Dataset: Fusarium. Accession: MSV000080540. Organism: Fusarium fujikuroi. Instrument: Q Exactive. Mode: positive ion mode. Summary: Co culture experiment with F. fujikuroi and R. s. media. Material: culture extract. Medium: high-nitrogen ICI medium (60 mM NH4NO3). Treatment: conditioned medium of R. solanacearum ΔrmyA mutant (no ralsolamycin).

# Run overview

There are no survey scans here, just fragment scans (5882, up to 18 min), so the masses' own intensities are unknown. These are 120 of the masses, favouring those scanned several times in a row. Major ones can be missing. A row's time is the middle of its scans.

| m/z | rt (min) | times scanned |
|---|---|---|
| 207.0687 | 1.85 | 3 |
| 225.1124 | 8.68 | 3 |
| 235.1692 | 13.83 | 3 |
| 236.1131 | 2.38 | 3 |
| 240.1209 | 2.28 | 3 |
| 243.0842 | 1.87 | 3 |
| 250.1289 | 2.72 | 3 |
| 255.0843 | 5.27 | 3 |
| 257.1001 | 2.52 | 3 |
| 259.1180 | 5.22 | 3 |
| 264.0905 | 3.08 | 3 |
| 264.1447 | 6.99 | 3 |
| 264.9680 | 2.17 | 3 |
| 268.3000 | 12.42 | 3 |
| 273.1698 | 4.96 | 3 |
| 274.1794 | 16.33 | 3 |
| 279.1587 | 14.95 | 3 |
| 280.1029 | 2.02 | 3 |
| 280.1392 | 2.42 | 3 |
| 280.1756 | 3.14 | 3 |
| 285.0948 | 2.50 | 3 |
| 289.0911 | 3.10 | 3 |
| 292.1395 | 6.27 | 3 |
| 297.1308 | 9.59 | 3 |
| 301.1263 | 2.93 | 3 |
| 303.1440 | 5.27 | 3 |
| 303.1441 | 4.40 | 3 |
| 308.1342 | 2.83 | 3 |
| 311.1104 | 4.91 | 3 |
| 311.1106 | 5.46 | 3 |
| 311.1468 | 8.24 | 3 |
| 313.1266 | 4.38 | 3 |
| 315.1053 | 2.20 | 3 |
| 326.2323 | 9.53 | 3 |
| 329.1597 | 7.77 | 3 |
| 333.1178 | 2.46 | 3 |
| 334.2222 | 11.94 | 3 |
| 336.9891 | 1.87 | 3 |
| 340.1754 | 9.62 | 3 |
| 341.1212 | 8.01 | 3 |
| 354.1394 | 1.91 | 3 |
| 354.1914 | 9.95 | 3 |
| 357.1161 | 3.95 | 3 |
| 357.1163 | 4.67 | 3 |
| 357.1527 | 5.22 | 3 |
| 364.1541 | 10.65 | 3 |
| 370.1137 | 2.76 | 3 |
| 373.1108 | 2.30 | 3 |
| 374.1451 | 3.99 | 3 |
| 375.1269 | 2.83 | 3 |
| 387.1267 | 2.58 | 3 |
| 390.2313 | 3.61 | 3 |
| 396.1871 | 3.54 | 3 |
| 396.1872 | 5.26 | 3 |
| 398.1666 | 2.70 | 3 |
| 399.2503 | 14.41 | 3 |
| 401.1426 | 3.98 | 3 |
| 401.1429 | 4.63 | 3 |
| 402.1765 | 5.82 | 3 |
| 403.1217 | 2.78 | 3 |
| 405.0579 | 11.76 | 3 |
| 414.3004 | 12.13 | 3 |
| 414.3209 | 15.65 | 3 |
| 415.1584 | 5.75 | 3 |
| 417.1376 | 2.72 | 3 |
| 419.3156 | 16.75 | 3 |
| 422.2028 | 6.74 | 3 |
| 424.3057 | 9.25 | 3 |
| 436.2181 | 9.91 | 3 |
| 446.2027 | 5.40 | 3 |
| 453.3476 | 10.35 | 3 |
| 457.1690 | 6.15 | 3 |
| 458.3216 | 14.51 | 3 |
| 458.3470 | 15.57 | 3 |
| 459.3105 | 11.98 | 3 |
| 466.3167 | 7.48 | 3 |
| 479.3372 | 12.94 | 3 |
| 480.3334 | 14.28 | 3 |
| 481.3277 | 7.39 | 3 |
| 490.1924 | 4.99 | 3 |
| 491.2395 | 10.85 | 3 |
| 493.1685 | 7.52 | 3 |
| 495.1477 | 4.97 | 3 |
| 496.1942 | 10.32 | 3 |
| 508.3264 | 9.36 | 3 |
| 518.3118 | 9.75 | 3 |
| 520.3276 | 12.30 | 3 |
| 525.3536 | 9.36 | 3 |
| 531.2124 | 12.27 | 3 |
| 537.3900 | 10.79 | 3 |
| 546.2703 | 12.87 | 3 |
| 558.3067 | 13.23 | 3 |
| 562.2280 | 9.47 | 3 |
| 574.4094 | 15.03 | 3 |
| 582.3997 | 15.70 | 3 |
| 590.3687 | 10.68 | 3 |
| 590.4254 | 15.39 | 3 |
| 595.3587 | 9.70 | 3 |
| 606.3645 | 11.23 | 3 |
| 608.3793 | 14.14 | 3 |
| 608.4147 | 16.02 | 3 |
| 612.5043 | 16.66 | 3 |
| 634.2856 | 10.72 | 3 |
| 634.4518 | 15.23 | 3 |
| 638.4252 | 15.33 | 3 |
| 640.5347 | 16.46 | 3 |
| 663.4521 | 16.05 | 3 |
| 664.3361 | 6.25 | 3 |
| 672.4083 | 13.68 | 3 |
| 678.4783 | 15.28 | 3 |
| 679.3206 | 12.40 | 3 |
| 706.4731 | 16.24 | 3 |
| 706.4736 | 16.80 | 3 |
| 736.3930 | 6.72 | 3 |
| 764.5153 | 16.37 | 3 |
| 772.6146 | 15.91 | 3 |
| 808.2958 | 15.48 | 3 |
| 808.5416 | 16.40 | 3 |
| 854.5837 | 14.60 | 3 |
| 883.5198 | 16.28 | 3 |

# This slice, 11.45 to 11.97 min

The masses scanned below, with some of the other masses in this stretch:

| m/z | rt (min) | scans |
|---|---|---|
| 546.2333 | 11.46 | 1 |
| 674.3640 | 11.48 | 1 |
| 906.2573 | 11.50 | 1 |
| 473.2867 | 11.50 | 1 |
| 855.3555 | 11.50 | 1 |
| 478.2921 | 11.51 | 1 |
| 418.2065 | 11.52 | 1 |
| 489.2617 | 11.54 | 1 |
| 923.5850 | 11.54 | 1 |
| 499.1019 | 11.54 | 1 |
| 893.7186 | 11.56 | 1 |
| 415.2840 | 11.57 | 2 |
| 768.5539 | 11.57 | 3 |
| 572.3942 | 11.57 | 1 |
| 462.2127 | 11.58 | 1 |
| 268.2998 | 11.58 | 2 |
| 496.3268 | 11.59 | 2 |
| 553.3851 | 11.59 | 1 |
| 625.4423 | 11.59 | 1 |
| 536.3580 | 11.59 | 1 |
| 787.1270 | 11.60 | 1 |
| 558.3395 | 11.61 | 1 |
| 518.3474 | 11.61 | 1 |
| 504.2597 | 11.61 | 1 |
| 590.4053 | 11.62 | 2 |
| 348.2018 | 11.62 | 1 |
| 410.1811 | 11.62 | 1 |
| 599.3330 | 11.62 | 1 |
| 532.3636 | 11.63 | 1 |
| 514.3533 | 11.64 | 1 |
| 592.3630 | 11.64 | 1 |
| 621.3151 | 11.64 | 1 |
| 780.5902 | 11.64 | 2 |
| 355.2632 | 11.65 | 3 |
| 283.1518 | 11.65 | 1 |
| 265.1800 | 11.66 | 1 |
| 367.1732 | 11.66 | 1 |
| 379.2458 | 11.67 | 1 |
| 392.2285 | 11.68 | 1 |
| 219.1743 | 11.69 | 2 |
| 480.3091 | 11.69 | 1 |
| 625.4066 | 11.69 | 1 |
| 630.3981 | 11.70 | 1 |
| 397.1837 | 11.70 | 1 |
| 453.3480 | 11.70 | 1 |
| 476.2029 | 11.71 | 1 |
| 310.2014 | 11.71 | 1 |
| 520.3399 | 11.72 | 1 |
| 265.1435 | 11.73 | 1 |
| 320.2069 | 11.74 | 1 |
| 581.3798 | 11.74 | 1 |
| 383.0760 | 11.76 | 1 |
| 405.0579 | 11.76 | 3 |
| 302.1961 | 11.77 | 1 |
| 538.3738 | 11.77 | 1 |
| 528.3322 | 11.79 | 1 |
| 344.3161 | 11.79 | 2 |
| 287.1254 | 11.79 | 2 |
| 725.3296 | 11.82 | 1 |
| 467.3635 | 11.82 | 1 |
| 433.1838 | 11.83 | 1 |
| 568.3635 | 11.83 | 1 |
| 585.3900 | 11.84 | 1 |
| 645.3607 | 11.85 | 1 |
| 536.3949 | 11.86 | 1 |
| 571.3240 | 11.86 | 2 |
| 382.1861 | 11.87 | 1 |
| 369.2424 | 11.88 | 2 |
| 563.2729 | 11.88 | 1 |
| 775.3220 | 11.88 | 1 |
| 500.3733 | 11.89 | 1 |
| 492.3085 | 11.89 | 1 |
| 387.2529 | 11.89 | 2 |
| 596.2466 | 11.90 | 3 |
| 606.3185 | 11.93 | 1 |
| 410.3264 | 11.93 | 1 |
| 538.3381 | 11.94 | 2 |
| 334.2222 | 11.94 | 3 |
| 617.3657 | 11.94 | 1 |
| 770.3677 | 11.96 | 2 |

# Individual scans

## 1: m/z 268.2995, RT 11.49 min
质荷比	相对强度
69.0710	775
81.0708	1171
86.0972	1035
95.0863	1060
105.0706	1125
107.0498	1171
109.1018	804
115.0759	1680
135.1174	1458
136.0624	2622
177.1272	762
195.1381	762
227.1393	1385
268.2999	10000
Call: Ion C18H38N+, likely [M+H]+ of C18H37N; structure open.

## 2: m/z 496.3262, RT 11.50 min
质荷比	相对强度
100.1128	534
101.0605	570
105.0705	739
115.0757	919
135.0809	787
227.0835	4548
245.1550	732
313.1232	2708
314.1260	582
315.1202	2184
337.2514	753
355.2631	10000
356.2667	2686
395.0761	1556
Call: Tentative composition C27H46NO7+.

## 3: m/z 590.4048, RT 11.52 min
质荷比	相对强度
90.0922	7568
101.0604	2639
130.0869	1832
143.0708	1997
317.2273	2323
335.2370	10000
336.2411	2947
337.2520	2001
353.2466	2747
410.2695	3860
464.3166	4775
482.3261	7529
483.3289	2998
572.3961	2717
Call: Tentative composition C34H56NO7+.
Assigned peaks:
  90.0922 C4H12NO+
  101.0604 C5H9O2+
  130.0869 C6H12NO2+
  317.2273 C24H29+
  337.2520 C24H33O+
  353.2466 C24H33O2+
  410.2695 C23H38O6+•
  464.3166 C27H44O6+•
  482.3261 C27H46O7+•
  572.3961 C34H54NO6+ (loss of H2O)

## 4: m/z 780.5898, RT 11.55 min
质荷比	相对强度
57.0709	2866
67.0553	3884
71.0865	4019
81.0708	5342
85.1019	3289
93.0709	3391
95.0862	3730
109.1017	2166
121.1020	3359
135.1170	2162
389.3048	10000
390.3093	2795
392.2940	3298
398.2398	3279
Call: Composition C45H83NO7P+; not identified further. Likely class: Glycerophospholipids.
Assigned peaks:
  57.0709 C4H9+
  67.0553 C5H7+
  71.0865 C5H11+
  81.0708 C6H9+
  85.1019 C6H13+
  93.0709 C7H9+
  95.0862 C7H11+
  109.1017 C8H13+
  121.1020 C9H13+
  135.1170 C10H15+
  389.3048 C25H41O3+

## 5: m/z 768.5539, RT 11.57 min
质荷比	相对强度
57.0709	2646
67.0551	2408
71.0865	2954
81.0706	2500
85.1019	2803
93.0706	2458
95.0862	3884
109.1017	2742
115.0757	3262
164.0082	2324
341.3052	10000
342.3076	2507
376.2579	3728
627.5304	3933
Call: Likely the lipid PE 38:4 (C43H78NO8P, [M+H]+).
Assigned peaks:
  57.0709 C4H9+
  67.0551 C5H7+
  71.0865 C5H11+
  81.0706 C6H9+
  85.1019 C6H13+
  93.0706 C7H9+
  95.0862 C7H11+
  109.1017 C8H13+
  115.0757 C6H11O2+
  341.3052 C21H41O3+

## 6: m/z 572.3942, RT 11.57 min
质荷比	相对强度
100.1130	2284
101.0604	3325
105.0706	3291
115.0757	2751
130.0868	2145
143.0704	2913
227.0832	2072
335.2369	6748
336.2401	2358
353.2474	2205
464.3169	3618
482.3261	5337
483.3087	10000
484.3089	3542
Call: Fragments with one fitting formula: 105.0706 C8H9+, 101.0604 C5H9O2+, 100.1130 C6H14N+. No confident formula. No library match.

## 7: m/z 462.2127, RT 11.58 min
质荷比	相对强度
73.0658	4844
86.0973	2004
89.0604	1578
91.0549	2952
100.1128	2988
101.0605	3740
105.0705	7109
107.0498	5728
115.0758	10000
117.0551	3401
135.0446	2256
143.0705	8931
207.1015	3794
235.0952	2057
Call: Fragments with one fitting formula: 117.0551 C5H9O3+, 105.0705 C8H9+, 101.0605 C5H9O2+, 100.1128 C6H14N+, 91.0549 C7H7+, 89.0604 C4H9O2+, 86.0973 C5H12N+, 73.0658 C4H9O+. Formula candidates: C24H32NO8+ 0.50. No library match.

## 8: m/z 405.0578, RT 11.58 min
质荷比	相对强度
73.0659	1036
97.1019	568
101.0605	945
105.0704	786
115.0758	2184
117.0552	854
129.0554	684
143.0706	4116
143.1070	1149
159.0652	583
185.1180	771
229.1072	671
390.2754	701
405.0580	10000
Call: Fragments with one fitting formula: 117.0552 C5H9O3+, 105.0704 C8H9+, 101.0605 C5H9O2+, 97.1019 C7H13+, 73.0659 C4H9O+. Formula candidates: C15H18O11P+ 0.12. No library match.

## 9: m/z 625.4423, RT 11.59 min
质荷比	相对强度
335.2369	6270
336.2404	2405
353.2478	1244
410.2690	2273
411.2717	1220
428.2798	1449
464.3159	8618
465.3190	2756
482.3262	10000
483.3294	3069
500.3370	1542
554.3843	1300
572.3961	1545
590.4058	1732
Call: Ion C34H61N2O8+, likely [M+NH4]+ of C34H57NO8; structure open. Likely class: Steroids and steroid derivatives.
Assigned peaks:
  335.2369 C24H31O+
  410.2690 C23H38O6+•
  411.2717 C18H39N2O8+
  428.2798 C23H40O7+•
  464.3159 C27H44O6+•
  482.3262 C27H46O7+•
  500.3370 C27H48O8+•
  554.3843 C34H52NO5+
  572.3961 C34H54NO6+ (loss of 2 H2O + NH3)
  590.4058 C34H56NO7+ (loss of H2O + NH3)

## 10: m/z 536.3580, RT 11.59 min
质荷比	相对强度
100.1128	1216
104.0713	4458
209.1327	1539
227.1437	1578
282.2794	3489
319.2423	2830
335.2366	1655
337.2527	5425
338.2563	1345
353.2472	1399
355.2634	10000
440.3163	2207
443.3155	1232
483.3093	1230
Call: Ion C30H50NO7+, likely [M+H]+ of C30H49NO7; structure open. Likely class: Steroids and steroid derivatives.
Assigned peaks:
  100.1128 C6H14N+
  104.0713 C4H10NO2+
  209.1327 C16H17+
  227.1437 C16H19O+
  282.2794 C18H36NO+
  355.2634 C24H35O2+
  440.3163 C28H42NO3+
  443.3155 C28H43O4+ (loss of C2H7NO3)
  483.3093 C30H43O5+ (loss of 2 H2O + NH3)

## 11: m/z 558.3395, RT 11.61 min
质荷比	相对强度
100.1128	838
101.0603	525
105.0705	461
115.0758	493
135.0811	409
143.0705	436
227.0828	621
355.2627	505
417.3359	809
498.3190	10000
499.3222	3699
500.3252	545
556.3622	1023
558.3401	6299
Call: Elutes with scan 10, and the two masses fit one molecule, C30H49NO7, as [M+H]+ there and [M+Na]+ here. So this ion is probably C30H49NNaO7+.
Assigned peaks:
  100.1128 C6H14N+
  101.0603 C5H9O2+
  105.0705 C8H9+
  115.0758 C6H11O2+
  135.0811 C9H11O+
  355.2627 C22H36NaO2+
  498.3190 C28H45NNaO5+ (loss of C2H4O2)
  558.3401 C30H49NNaO7+ precursor

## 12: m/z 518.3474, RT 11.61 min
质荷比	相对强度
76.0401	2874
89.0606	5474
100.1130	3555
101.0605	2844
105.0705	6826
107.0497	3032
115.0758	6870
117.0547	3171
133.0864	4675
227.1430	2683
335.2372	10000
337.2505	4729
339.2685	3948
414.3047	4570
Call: Tentative composition C30H48NO6+. A better scan would help confirm this.
Assigned peaks:
  76.0401 C2H6NO2+
  100.1130 C6H14N+
  101.0605 C5H9O2+
  105.0705 C8H9+
  107.0497 C7H7O+
  115.0758 C6H11O2+
  117.0547 C5H9O3+
  227.1430 C16H19O+
  339.2685 C24H35O+
  414.3047 C26H40NO3+

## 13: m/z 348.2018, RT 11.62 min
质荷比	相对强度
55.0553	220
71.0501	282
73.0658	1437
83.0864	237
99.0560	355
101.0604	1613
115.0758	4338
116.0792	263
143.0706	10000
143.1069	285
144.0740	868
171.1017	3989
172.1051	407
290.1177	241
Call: Ion C16H30NO7+, likely [M+NH4]+ of C16H26O7; structure open.
Assigned peaks:
  73.0658 C4H9O+
  101.0604 C5H9O2+
  115.0758 C6H11O2+
  171.1017 C9H15O3+

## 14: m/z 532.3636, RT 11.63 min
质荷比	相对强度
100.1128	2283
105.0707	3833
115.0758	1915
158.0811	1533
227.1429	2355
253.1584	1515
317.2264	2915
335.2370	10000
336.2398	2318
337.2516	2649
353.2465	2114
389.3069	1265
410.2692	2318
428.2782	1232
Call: Tentative composition C31H50NO6+.
Assigned peaks:
  100.1128 C6H14N+
  105.0707 C8H9+
  115.0758 C6H11O2+
  158.0811 C7H12NO3+
  227.1429 C16H19O+
  253.1584 C18H21O+
  337.2516 C24H33O+
  353.2465 C24H33O2+
  389.3069 C25H41O3+
  410.2692 C23H38O6+•

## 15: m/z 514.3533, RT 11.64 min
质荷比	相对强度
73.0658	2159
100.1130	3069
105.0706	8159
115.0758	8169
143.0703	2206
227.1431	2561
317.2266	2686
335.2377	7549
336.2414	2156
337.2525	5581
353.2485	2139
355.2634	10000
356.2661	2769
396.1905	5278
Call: Fragments with one fitting formula: 105.0706 C8H9+, 100.1130 C6H14N+, 73.0658 C4H9O+. No confident formula. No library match.

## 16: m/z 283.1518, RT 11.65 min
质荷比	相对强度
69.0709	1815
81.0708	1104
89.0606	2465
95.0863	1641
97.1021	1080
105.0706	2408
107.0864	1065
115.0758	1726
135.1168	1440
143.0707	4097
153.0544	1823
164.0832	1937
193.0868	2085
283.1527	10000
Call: Fragments with one fitting formula: 107.0864 C8H11+, 105.0706 C8H9+, 97.1021 C7H13+, 95.0863 C7H11+, 89.0606 C4H9O2+, 81.0708 C6H9+, 69.0709 C5H9+. No confident formula. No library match.

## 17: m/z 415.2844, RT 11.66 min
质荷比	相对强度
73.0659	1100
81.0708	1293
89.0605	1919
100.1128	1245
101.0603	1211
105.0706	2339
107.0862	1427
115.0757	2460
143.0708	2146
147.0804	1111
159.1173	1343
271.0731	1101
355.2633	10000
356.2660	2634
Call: Tentative composition C26H39O4+.
Candidates for C26H38O4 [M+H]+, with the chance of each:
  CC(=O)OC1CCC2(C)C(=CCC3C2CCC2(C)C3CCC2C2(C)CCC(=O)O2)C1: 38%
  not listed: 62%
Assigned peaks:
  73.0659 C4H9O+
  81.0708 C6H9+
  101.0603 C5H9O2+
  105.0706 C8H9+
  107.0862 C8H11+
  115.0757 C6H11O2+
  147.0804 C10H11O+
  159.1173 C12H15+
  355.2633 C24H35O2+ (loss of C2H4O2)

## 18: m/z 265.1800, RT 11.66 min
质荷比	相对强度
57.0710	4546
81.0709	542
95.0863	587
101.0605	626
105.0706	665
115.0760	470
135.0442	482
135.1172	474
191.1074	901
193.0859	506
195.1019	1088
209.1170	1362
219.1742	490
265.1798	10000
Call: Composition C16H25O3+; not identified further. A better scan would help confirm this.
Assigned peaks:
  57.0710 C4H9+
  81.0709 C6H9+
  95.0863 C7H11+
  101.0605 C5H9O2+
  105.0706 C8H9+
  115.0760 C6H11O2+
  135.0442 C8H7O2+
  135.1172 C10H15+
  191.1074 C12H15O2+ (loss of C4H10O)
  193.0859 C11H13O3+ (loss of C5H12)
  195.1019 C11H15O3+ (loss of C5H10)
  209.1170 C12H17O3+ (loss of C4H8)
  219.1742 C15H23O+ (loss of CH2O2)
  265.1798 C16H25O3+ precursor

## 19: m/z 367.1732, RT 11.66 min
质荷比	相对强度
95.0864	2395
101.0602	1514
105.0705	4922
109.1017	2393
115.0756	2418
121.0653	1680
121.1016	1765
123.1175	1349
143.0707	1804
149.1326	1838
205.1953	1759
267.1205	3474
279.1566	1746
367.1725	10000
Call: Ion C17H28NaO7+, likely [M+Na]+ of C17H28O7; structure open. Another ion of the same compound would help confirm this.
Assigned peaks:
  95.0864 C7H11+
  101.0602 C5H9O2+
  105.0705 C8H9+
  109.1017 C8H13+
  115.0756 C6H11O2+
  121.0653 C8H9O+
  121.1016 C9H13+
  123.1175 C9H15+
  149.1326 C11H17+
  205.1953 C15H25+
  267.1205 C12H20NaO5+
  279.1566 C14H24NaO4+ (loss of C3H4O3)
  367.1725 C17H28NaO7+ precursor

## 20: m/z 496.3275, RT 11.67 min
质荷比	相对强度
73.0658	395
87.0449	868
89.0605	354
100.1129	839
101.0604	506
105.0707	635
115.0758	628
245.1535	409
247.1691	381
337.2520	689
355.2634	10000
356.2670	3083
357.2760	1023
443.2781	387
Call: Tentatively CC(=O)C(=O)OC1CCC2(C)C(C1)CC(O)C1C2CC(O)C2(C)C(C(C)CCC(=O)O)CCC12 or a related isomer (C27H42O7, [M+NH4]+). Likely class: Steroids and steroid derivatives.
Candidates for C27H42O7 [M+NH4]+, with the chance of each:
  CC(=O)C(=O)OC1CCC2(C)C(C1)CC(O)C1C2CC(O)C2(C)C(C(C)CCC(=O)O)CCC12: 36%
  COC(=O)CCC(C)C1CCC2C3C(OC=O)CC4CC(O)CCC4(C)C3CC(OC=O)C12C: 3%
  not listed: 61%
Assigned peaks:
  87.0449 C4H7O2+
  101.0604 C5H9O2+
  105.0707 C8H9+
  115.0758 C6H11O2+
  245.1535 C16H21O2+
  337.2520 C24H33O+
  355.2634 C24H35O2+

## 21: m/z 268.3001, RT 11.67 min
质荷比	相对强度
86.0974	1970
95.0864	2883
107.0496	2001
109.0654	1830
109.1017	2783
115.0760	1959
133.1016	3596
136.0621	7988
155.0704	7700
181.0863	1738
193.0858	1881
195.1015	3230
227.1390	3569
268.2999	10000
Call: Ion C18H38N+, likely [M+H]+ of C18H37N; structure open. Much of the strong signal is not assigned to this ion.

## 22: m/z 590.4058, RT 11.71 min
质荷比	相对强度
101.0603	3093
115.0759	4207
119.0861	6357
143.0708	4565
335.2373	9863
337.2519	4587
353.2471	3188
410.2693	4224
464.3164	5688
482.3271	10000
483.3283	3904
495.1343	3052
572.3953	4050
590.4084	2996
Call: Comes out with scan 9, and together they fit one molecule, C34H57NO8, as [M+NH4]+ there and [M+H-H2O]+ here. That would make the ion C34H56NO7+.
Assigned peaks:
  101.0603 C5H9O2+
  115.0759 C6H11O2+
  119.0861 C9H11+
  337.2519 C24H33O+
  353.2471 C24H33O2+
  410.2693 C23H38O6+•
  464.3164 C27H44O6+•
  482.3271 C27H46O7+•
  572.3953 C34H54NO6+ (loss of H2O)
  590.4084 C34H56NO7+ precursor

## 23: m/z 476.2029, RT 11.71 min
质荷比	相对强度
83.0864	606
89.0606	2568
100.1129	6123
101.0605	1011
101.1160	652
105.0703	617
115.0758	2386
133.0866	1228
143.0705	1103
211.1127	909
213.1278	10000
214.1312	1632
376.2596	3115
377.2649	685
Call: Fragments with one fitting formula: 105.0703 C8H9+, 101.0605 C5H9O2+, 100.1129 C6H14N+, 89.0606 C4H9O2+, 83.0864 C6H11+. No confident formula. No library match.

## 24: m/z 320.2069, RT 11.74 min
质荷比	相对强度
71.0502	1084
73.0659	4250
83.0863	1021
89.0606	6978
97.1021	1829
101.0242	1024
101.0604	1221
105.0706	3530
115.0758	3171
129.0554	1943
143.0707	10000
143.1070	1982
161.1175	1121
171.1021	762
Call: Ion C15H30NO6+, likely [M+NH4]+ of C15H26O6; structure open.
Assigned peaks:
  71.0502 C4H7O+
  73.0659 C4H9O+
  83.0863 C6H11+
  89.0606 C4H9O2+
  97.1021 C7H13+
  101.0242 C4H5O3+
  101.0604 C5H9O2+
  105.0706 C8H9+
  115.0758 C6H11O2+
  129.0554 C6H9O3+
  143.1070 C8H15O2+
  161.1175 C8H17O3+
  171.1021 C9H15O3+

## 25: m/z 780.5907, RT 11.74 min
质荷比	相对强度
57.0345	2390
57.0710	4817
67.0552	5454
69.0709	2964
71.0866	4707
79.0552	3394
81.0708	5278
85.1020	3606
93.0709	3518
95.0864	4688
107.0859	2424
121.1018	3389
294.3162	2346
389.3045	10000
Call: Composition C45H83NO7P+; not identified further. Likely class: Glycerophospholipids.
Assigned peaks:
  57.0345 C3H5O+
  57.0710 C4H9+
  67.0552 C5H7+
  69.0709 C5H9+
  71.0866 C5H11+
  79.0552 C6H7+
  81.0708 C6H9+
  85.1020 C6H13+
  93.0709 C7H9+
  95.0864 C7H11+
  107.0859 C8H11+
  121.1018 C9H13+
  294.3162 C20H40N+
  389.3045 C25H41O3+

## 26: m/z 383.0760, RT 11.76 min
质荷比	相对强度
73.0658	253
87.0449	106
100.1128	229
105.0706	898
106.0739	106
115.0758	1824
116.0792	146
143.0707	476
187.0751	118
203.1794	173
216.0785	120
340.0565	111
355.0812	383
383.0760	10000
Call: Losses from the precursor: CO to 355.0812. Fragments with one fitting formula: 105.0706 C8H9+, 100.1128 C6H14N+, 87.0449 C4H7O2+, 73.0658 C4H9O+. No confident formula. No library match.

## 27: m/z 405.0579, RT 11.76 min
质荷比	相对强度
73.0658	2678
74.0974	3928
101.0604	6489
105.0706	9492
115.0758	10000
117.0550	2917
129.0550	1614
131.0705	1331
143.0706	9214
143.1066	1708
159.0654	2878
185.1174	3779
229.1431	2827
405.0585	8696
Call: Fragments with one fitting formula: 117.0550 C5H9O3+, 105.0706 C8H9+, 74.0974 C4H12N+, 73.0658 C4H9O+. Formula candidates: C14H17N2O10S+ 0.13; C18H17N2O5S2+ 0.09. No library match.

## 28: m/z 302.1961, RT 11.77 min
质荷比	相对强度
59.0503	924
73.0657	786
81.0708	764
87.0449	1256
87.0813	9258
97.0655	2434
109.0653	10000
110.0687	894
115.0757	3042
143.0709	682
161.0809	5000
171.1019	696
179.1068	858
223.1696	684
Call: Ion C15H28NO5+, likely [M+NH4]+ of C15H24O5; structure open.
Assigned peaks:
  59.0503 C3H7O+
  73.0657 C4H9O+
  81.0708 C6H9+
  87.0449 C4H7O2+
  87.0813 C5H11O+
  97.0655 C6H9O+
  109.0653 C7H9O+
  115.0757 C6H11O2+
  161.0809 C7H13O4+
  171.1019 C9H15O3+
  223.1696 C14H23O2+ (loss of CH5NO3)

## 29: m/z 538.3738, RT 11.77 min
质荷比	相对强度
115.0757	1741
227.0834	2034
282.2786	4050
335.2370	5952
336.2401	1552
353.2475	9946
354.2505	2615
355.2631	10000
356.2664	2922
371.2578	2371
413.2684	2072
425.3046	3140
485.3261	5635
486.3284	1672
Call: Composition C30H52NO7+; not identified further. Another ion of the same compound would help confirm this. Much of the strong signal is not assigned to this ion.

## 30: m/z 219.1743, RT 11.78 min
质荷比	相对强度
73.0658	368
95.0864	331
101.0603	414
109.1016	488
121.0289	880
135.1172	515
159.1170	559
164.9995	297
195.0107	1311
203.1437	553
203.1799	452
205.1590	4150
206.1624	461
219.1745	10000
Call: Composition C15H23O+; not identified further.
Candidates for C15H24O2 [M+H-H2O]+, with the chance of each:
  2,6-di-tert-butyl-4-methoxyphenol, COc1cc(C(C)(C)C)c(O)c(C(C)(C)C)c1: 12%
  3,5-Di-tert-butyl-4-hydroxybenzyl alcohol, CC(C)(C)c1cc(CO)cc(C(C)(C)C)c1O: 10%
  not listed: 78%
Assigned peaks:
  73.0658 C4H9O+
  95.0864 C7H11+
  109.1016 C8H13+
  135.1172 C10H15+ (loss of C5H8O)
  159.1170 C12H15+ (loss of C3H8O)
  203.1437 C14H19O+ (loss of CH4)
  205.1590 C14H21O+ (loss of CH2)
  219.1745 C15H23O+ precursor

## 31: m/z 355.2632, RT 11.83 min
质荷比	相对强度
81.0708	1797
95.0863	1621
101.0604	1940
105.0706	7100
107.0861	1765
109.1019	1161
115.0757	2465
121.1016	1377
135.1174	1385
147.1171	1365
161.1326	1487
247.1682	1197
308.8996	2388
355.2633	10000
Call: Ion C24H35O2+, likely [M+H-2H2O]+ of C24H38O4; structure open.
Assigned peaks:
  81.0708 C6H9+
  95.0863 C7H11+
  101.0604 C5H9O2+
  105.0706 C8H9+
  107.0861 C8H11+
  109.1019 C8H13+
  115.0757 C6H11O2+
  121.1016 C9H13+
  135.1174 C10H15+
  147.1171 C11H15+
  161.1326 C12H17+
  355.2633 C24H35O2+ precursor

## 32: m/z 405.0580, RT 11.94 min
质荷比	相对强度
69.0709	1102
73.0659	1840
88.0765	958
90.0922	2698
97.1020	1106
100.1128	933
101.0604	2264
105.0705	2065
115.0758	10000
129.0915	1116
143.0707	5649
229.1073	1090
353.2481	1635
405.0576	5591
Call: Tentative composition C20H14NaO8+. A better scan would help confirm this.

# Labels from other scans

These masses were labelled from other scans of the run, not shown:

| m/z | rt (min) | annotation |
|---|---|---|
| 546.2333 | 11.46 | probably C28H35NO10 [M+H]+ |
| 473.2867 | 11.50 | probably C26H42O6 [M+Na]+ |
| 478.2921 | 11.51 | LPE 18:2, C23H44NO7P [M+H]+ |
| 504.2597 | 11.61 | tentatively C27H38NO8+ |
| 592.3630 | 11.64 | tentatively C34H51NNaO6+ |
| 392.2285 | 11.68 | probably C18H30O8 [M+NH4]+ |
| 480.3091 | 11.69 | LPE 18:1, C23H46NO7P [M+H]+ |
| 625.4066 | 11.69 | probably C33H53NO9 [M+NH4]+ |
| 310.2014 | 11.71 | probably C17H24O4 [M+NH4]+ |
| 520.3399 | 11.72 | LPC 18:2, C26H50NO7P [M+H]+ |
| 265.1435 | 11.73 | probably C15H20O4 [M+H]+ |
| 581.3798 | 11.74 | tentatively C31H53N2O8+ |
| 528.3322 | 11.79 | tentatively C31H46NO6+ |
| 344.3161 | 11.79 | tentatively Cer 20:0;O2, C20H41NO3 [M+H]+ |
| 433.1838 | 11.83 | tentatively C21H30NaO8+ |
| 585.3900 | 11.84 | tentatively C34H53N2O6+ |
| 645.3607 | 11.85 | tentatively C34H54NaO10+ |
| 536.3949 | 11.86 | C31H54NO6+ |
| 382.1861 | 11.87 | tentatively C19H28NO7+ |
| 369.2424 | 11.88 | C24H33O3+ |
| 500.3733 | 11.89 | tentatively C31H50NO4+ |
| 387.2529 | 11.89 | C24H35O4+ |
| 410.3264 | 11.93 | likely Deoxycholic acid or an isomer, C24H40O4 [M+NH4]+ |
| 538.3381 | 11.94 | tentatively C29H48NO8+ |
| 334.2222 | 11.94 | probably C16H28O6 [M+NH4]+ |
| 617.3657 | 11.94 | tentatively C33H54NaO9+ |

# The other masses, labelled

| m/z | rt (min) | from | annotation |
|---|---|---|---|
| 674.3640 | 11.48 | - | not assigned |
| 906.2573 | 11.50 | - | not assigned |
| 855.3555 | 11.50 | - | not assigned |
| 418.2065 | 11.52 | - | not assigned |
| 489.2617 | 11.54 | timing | probably [M+K]+ of the molecule that gives 473.2867 (C26H42O6) |
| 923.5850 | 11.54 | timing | probably [2M+Na]+ of the molecule that gives 473.2867 (C26H42O6) |
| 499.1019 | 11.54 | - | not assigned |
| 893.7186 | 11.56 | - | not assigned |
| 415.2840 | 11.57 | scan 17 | tentatively C26H39O4+ |
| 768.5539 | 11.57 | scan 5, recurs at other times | likely PE 38:4, C43H78NO8P [M+H]+ (perhaps background, or a peak's tail) |
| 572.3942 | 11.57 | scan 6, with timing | probably [M+H-2H2O]+ of the molecule that gives 625.4423 (C34H57NO8) |
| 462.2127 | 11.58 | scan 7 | not assigned |
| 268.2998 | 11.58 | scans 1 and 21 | probably C18H37N [M+H]+ |
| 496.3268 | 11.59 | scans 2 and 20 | tentatively CC(=O)C(=O)OC1CCC2(C)C(C1)CC(O)C1C2CC(O)C2(C)C(C(C)CCC(=O)O)CCC12 or an isomer, C27H42O7 [M+NH4]+ |
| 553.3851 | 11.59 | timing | probably [M+NH4]+ of the molecule that gives 536.3580 (C30H49NO7) |
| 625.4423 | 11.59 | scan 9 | probably C34H57NO8 [M+NH4]+ |
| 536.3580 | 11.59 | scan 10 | probably C30H49NO7 [M+H]+ |
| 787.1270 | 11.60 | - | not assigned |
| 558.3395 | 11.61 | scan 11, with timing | probably [M+Na]+ of the molecule that gives 536.3580 (C30H49NO7) |
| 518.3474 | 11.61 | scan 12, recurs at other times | tentatively C30H48NO6+ (perhaps background, or a peak's tail) |
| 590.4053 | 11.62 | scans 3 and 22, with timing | probably [M+H-H2O]+ of the molecule that gives 625.4423 (C34H57NO8) |
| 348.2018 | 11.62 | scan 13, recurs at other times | probably C16H26O7 [M+NH4]+ (perhaps background, or a peak's tail) |
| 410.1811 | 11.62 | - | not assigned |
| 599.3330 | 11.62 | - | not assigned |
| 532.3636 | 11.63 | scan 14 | tentatively C31H50NO6+ |
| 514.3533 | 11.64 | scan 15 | not assigned |
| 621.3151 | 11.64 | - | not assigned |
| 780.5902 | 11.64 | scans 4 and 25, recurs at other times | C45H83NO7P+ (perhaps background, or a peak's tail) |
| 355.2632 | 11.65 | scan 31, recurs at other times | probably C24H38O4 [M+H-2H2O]+ (perhaps background, or a peak's tail) |
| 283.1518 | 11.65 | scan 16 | not assigned |
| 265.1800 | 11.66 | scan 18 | probably C16H25O3+ |
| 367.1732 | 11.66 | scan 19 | probably C17H28O7 [M+Na]+ |
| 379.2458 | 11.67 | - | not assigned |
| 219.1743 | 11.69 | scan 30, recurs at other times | C15H23O+ (perhaps background, or a peak's tail) |
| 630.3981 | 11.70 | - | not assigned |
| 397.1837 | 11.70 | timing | probably [M+Na]+ of the molecule that gives 392.2285 (C18H30O8) |
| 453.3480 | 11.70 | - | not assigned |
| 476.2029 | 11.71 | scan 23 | not assigned |
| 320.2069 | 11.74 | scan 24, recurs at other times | probably C15H26O6 [M+NH4]+ (perhaps background, or a peak's tail) |
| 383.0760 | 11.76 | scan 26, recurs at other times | not assigned (perhaps background, or a peak's tail) |
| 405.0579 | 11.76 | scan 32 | tentatively C20H14NaO8+ |
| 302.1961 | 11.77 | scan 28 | probably C15H24O5 [M+NH4]+ |
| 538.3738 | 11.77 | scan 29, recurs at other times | probably C30H52NO7+ (the spectrum may be mixed) (perhaps background, or a peak's tail) |
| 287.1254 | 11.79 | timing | probably [M+Na]+ of the molecule that gives 265.1435 (C15H20O4) |
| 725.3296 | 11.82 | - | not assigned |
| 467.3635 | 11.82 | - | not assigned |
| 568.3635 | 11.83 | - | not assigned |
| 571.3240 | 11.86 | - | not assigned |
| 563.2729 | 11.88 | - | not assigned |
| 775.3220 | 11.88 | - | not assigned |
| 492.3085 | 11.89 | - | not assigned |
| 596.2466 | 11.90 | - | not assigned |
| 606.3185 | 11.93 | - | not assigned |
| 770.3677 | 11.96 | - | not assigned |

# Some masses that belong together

- At 11.50 min, 3 masses probably come from one molecule, C26H42O6: 473.2867 [M+Na]+, 489.2617 [M+K]+ and 923.5850 [2M+Na]+.
- At 11.59 min, 3 masses probably come from one molecule, C34H57NO8: 625.4423 [M+NH4]+, 590.4053 [M+H-H2O]+ and 572.3942 [M+H-2H2O]+.
- At 11.59 min, 3 masses probably come from one molecule, C30H49NO7: 536.3580 [M+H]+, 558.3395 [M+Na]+ and 553.3851 [M+NH4]+.
- At 11.68 min, 2 masses probably come from one molecule, C18H30O8: 392.2285 [M+NH4]+ and 397.1837 [M+Na]+.
- At 11.73 min, 2 masses probably come from one molecule, C15H20O4: 265.1435 [M+H]+ and 287.1254 [M+Na]+.